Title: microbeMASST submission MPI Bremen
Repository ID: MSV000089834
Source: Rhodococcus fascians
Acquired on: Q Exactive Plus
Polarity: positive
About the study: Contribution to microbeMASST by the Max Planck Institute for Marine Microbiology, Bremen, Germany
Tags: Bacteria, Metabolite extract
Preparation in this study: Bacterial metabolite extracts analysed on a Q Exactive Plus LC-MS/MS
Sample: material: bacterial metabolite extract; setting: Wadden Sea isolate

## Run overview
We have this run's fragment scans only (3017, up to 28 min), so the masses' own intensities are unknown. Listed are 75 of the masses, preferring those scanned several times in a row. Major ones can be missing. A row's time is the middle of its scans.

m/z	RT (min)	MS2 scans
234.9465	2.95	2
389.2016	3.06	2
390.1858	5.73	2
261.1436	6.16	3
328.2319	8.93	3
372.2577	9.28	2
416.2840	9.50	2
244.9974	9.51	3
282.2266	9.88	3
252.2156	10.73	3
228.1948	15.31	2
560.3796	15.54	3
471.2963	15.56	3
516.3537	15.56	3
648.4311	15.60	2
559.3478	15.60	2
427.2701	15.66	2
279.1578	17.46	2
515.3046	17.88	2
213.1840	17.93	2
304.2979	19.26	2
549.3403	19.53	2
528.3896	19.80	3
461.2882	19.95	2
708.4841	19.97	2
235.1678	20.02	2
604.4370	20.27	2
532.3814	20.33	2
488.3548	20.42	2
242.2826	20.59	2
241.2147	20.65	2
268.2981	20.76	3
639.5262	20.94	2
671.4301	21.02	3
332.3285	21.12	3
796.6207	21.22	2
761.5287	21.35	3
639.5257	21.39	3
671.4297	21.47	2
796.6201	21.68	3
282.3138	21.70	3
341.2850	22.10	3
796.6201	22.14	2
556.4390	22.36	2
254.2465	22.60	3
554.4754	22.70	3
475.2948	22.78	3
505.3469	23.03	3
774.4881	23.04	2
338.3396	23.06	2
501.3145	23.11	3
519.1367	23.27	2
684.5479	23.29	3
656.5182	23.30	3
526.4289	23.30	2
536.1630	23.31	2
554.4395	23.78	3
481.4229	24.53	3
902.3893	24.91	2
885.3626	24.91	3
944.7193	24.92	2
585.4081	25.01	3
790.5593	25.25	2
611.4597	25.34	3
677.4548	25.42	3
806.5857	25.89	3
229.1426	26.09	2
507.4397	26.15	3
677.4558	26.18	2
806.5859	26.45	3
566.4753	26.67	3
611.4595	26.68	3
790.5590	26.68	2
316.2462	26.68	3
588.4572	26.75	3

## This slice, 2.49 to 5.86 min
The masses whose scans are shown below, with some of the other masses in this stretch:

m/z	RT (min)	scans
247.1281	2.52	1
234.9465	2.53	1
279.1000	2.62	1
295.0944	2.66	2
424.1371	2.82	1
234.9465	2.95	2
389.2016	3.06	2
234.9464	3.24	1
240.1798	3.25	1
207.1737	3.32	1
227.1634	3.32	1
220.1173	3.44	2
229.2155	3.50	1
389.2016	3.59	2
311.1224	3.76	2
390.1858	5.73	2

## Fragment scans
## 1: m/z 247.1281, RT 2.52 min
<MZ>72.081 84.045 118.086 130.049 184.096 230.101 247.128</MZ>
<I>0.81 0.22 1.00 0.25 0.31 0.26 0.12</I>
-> [M+H]+ of C10H18N2O5, probably gamma-glutamylvaline, CC(C)C(NC(=O)CCC(N)C(=O)O)C(=O)O.
Peak assignments: m/z 72.081 C4H10N+ valine immonium | m/z 84.045 C4H6NO+ | m/z 118.086 C5H12NO2+ | m/z 130.049 C5H8NO3+ | m/z 184.096 C9H14NO3+ (loss of CH5NO2) | m/z 230.101 C10H16NO5+ (loss of NH3) | m/z 247.128 C10H19N2O5+ precursor
Structure candidates for C10H18N2O5 [M+H]+, most likely first: 0.71 gamma-glutamylvaline, CC(C)C(NC(=O)CCC(N)C(=O)O)C(=O)O | 0.04 2-amino-5-[[(1S)-1-carboxybutyl]amino]-5-oxopentanoic acid, CCCC(NC(=O)CCC(N)C(=O)O)C(=O)O | 0.25 something else

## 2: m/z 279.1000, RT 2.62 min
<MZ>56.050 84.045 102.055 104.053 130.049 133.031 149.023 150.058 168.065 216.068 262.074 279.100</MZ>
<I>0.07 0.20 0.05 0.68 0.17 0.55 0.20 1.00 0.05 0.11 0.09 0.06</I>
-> gamma-Glutamylmethionine, C10H18N2O5S, [M+H]+, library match (level 2). SMILES CSCCC(NC(=O)CCC(N)C(=O)O)C(=O)O.
Peak assignments: m/z 56.050 C3H6N+ | m/z 84.045 C4H6NO+ | m/z 102.055 C4H8NO2+ | m/z 104.053 C4H10NS+ | m/z 130.049 C5H8NO3+ | m/z 133.031 C5H9O2S+ | m/z 150.058 C5H12NO2S+ | m/z 168.065 C8H10NO3+ | m/z 216.068 C9H14NO3S+ (loss of CH5NO2) | m/z 262.074 C10H16NO5S+ (loss of NH3) | m/z 279.100 C10H19N2O5S+ precursor

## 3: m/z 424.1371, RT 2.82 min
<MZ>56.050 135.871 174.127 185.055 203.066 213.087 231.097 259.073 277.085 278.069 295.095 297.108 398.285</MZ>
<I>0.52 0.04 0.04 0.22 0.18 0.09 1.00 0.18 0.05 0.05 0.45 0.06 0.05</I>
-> Tentative formulas, best first: C15H26N3O9S+ 0.08. By mass alone: 56.050 C3H6N+.

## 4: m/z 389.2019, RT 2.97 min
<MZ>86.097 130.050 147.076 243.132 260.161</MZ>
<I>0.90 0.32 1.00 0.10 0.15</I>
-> C16H29N4O7+; most likely C16H28N4O7 as [M+H]+. No structure assigned. Class: Carboxylic acids and derivatives.
Peak assignments: m/z 86.097 C5H12N+ | m/z 130.050 C5H8NO3+ | m/z 147.076 C5H11N2O3+ | m/z 260.161 C11H22N3O4+
Structure candidates for C16H28N4O7 [M+H]+, most likely first: 0.15 CC(C)CC(NC(=O)CCC(N)C(=O)O)C(=O)NC(CCC(N)=O)C(=O)O (in silico) | 0.85 something else

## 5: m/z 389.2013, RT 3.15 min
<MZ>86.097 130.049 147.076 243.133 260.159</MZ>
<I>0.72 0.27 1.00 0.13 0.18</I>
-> C16H29N4O7+; most likely C16H28N4O7 as [M+H]+. No structure assigned.
Peak assignments: m/z 86.097 C5H12N+ | m/z 130.049 C5H8NO3+ | m/z 147.076 C5H11N2O3+ | m/z 243.133 C11H19N2O4+
Structure candidates for C16H28N4O7 [M+H]+, most likely first: 0.15 CC(C)CC(NC(=O)CCC(N)C(=O)O)C(=O)NC(CCC(N)=O)C(=O)O (in silico) | 0.85 something else

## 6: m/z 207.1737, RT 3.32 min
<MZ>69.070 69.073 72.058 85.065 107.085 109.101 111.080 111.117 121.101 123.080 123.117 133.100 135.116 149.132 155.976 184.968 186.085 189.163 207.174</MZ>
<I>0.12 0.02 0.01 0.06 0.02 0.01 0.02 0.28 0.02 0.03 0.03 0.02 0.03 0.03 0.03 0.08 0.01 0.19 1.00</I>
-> Ion formula C14H23O+; adduct and structure open.
Peak assignments: m/z 69.070 C5H9+ | m/z 85.065 C5H9O+ | m/z 107.085 C8H11+ | m/z 109.101 C8H13+ (loss of C6H10O) | m/z 111.080 C7H11O+ (loss of C7H12) | m/z 111.117 C8H15+ (loss of C6H8O) | m/z 121.101 C9H13+ (loss of C5H10O) | m/z 123.080 C8H11O+ (loss of C6H12) | m/z 133.100 C10H13+ (loss of C4H10O) | m/z 135.116 C10H15+ (loss of C4H8O) | m/z 149.132 C11H17+ (loss of C3H6O) | m/z 189.163 C14H21+ (loss of H2O) | m/z 207.174 C14H23O+ precursor

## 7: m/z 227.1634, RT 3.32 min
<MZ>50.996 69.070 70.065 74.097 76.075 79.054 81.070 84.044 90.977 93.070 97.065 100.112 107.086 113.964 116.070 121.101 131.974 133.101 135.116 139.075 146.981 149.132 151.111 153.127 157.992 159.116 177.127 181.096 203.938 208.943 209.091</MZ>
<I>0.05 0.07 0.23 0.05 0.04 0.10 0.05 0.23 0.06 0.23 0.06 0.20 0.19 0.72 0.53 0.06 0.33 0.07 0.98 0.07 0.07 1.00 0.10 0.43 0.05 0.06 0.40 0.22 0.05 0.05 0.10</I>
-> By mass alone: 153.127 C10H17O+, 149.132 C11H17+, 135.116 C10H15+, 121.101 C9H13+, 107.086 C8H11+, 97.065 C6H9O+, 93.070 C7H9+, 81.070 C6H9+, 79.054 C6H7+, 69.070 C5H9+.

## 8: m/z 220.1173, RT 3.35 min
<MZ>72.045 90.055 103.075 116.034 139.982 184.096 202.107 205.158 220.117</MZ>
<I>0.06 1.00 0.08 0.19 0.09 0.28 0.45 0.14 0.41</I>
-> [M+H]+ of pantothenic acid (C9H17NO5); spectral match. CC(C)(CO)C(O)C(=O)NCCC(=O)O.
Peak assignments: m/z 72.045 C3H6NO+ | m/z 90.055 C3H8NO2+ | m/z 103.075 C5H11O2+ | m/z 116.034 C4H6NO3+ | m/z 184.096 C9H14NO3+ (loss of 2 H2O) | m/z 202.107 C9H16NO4+ (loss of H2O) | m/z 220.117 C9H18NO5+ precursor

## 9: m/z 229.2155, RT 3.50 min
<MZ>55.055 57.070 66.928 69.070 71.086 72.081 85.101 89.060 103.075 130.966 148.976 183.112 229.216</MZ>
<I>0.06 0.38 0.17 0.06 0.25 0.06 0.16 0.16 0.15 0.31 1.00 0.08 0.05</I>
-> Ion formula C14H29O2+; adduct and structure open. Some main peaks are unassigned, so the spectrum may be mixed.

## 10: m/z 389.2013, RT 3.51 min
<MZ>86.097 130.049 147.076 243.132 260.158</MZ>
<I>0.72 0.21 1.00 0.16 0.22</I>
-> C16H29N4O7+; most likely C16H28N4O7 as [M+H]+. No structure assigned.
Peak assignments: m/z 86.097 C5H12N+ | m/z 130.049 C5H8NO3+ | m/z 147.076 C5H11N2O3+
Structure candidates for C16H28N4O7 [M+H]+, most likely first: 0.15 CC(C)CC(NC(=O)CCC(N)C(=O)O)C(=O)NC(CCC(N)=O)C(=O)O (in silico) | 0.85 something else

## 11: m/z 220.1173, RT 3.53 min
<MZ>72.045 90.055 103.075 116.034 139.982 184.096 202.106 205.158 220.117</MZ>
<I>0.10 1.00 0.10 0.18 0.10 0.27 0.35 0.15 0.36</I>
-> Neutral formula C9H17NO5 ([M+H]+); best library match pantothenic acid, SMILES CC(C)(CO)C(O)C(=O)NCCC(=O)O.
Peak assignments: m/z 72.045 C3H6NO+ | m/z 90.055 C3H8NO2+ | m/z 103.075 C5H11O2+ | m/z 116.034 C4H6NO3+ | m/z 184.096 C9H14NO3+ (loss of 2 H2O) | m/z 202.106 C9H16NO4+ (loss of H2O) | m/z 220.117 C9H18NO5+ precursor

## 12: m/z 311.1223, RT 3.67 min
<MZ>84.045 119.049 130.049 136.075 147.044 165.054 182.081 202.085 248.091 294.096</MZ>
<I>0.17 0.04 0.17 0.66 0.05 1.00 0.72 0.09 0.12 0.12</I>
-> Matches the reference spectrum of Glutamyltyrosine. Formula C14H18N2O6, ion [M+H]+, structure NC(CCC(O)=NC(Cc1ccc(O)cc1)C(=O)O)C(=O)O.
Peak assignments: m/z 84.045 C4H6NO+ | m/z 119.049 C8H7O+ | m/z 130.049 C5H8NO3+ | m/z 136.075 C8H10NO+ tyrosine immonium | m/z 147.044 C9H7O2+ | m/z 165.054 C9H9O3+ | m/z 182.081 C9H12NO3+ | m/z 202.085 C12H12NO2+ | m/z 248.091 C13H14NO4+ (loss of CH5NO2) | m/z 294.096 C14H16NO6+ (loss of NH3)

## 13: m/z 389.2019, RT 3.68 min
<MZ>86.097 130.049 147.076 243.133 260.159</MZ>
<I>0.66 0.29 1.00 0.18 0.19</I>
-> C16H29N4O7+; most likely C16H28N4O7 as [M+H]+. No structure assigned.
Peak assignments: m/z 86.097 C5H12N+ | m/z 130.049 C5H8NO3+ | m/z 147.076 C5H11N2O3+ | m/z 243.133 C11H19N2O4+ | m/z 260.159 C11H22N3O4+
Structure candidates for C16H28N4O7 [M+H]+, most likely first: 0.15 CC(C)CC(NC(=O)CCC(N)C(=O)O)C(=O)NC(CCC(N)=O)C(=O)O (in silico) | 0.85 something else

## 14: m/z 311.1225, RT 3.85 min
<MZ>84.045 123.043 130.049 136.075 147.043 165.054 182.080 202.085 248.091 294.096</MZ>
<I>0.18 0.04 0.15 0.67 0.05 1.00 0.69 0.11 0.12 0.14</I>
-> Putatively Glutamyltyrosine (C14H18N2O6, [M+H]+): O=C(O)C(Cc1ccc(O)cc1)N=C(O)CCC(N)C(=O)O.
Peak assignments: m/z 84.045 C4H6NO+ | m/z 123.043 C7H7O2+ | m/z 130.049 C5H8NO3+ | m/z 136.075 C8H10NO+ tyrosine immonium | m/z 147.043 C9H7O2+ | m/z 165.054 C9H9O3+ | m/z 182.080 C9H12NO3+ | m/z 202.085 C12H12NO2+ | m/z 248.091 C13H14NO4+ (loss of CH5NO2) | m/z 294.096 C14H16NO6+ (loss of NH3)

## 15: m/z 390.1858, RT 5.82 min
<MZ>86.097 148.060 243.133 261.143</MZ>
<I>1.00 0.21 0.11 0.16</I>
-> C16H28N3O8+; most likely C16H27N3O8 as [M+H]+. No structure assigned.
Peak assignments: m/z 86.097 C5H12N+ | m/z 148.060 C5H10NO4+ | m/z 243.133 C11H19N2O4+ | m/z 261.143 C11H21N2O5+
Structure candidates for C16H27N3O8 [M+H]+, most likely first: 0.12 CC(C)CC(NC(=O)CCC(N)C(=O)O)C(=O)NC(CCC(=O)O)C(=O)O | 0.10 Leu-Glu-Glu, CC(C)CC(N)C(=O)NC(CCC(=O)O)C(=O)NC(CCC(=O)O)C(=O)O | 0.06 Ile-Glu-Glu, CCC(C)C(N)C(=O)NC(CCC(=O)O)C(=O)NC(CCC(=O)O)C(=O)O | 0.03 Glu-Ile-Glu, CCC(C)C(NC(=O)C(N)CCC(=O)O)C(=O)NC(CCC(=O)O)C(=O)O | 0.69 something else

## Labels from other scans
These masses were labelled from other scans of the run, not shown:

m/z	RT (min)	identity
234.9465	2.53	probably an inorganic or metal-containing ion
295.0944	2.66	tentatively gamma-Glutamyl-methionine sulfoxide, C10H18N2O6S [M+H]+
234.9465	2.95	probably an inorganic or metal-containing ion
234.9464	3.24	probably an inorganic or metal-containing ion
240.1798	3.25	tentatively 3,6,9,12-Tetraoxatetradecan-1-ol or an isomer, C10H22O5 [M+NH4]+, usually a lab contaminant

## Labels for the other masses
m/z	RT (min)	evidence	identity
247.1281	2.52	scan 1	likely gamma-glutamylvaline, C10H18N2O5 [M+H]+
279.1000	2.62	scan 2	putatively gamma-Glutamylmethionine, C10H18N2O5S [M+H]+
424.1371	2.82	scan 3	unknown
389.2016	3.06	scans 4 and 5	probably C16H28N4O7 [M+H]+
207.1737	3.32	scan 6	C14H23O+
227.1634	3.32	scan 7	unknown
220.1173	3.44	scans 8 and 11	putatively pantothenic acid, C9H17NO5 [M+H]+
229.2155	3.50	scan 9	probably C14H29O2+ (the spectrum may be mixed)
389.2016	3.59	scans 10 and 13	probably C16H28N4O7 [M+H]+
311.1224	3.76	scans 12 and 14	putatively Glutamyltyrosine, C14H18N2O6 [M+H]+
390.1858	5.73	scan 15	probably C16H27N3O8 [M+H]+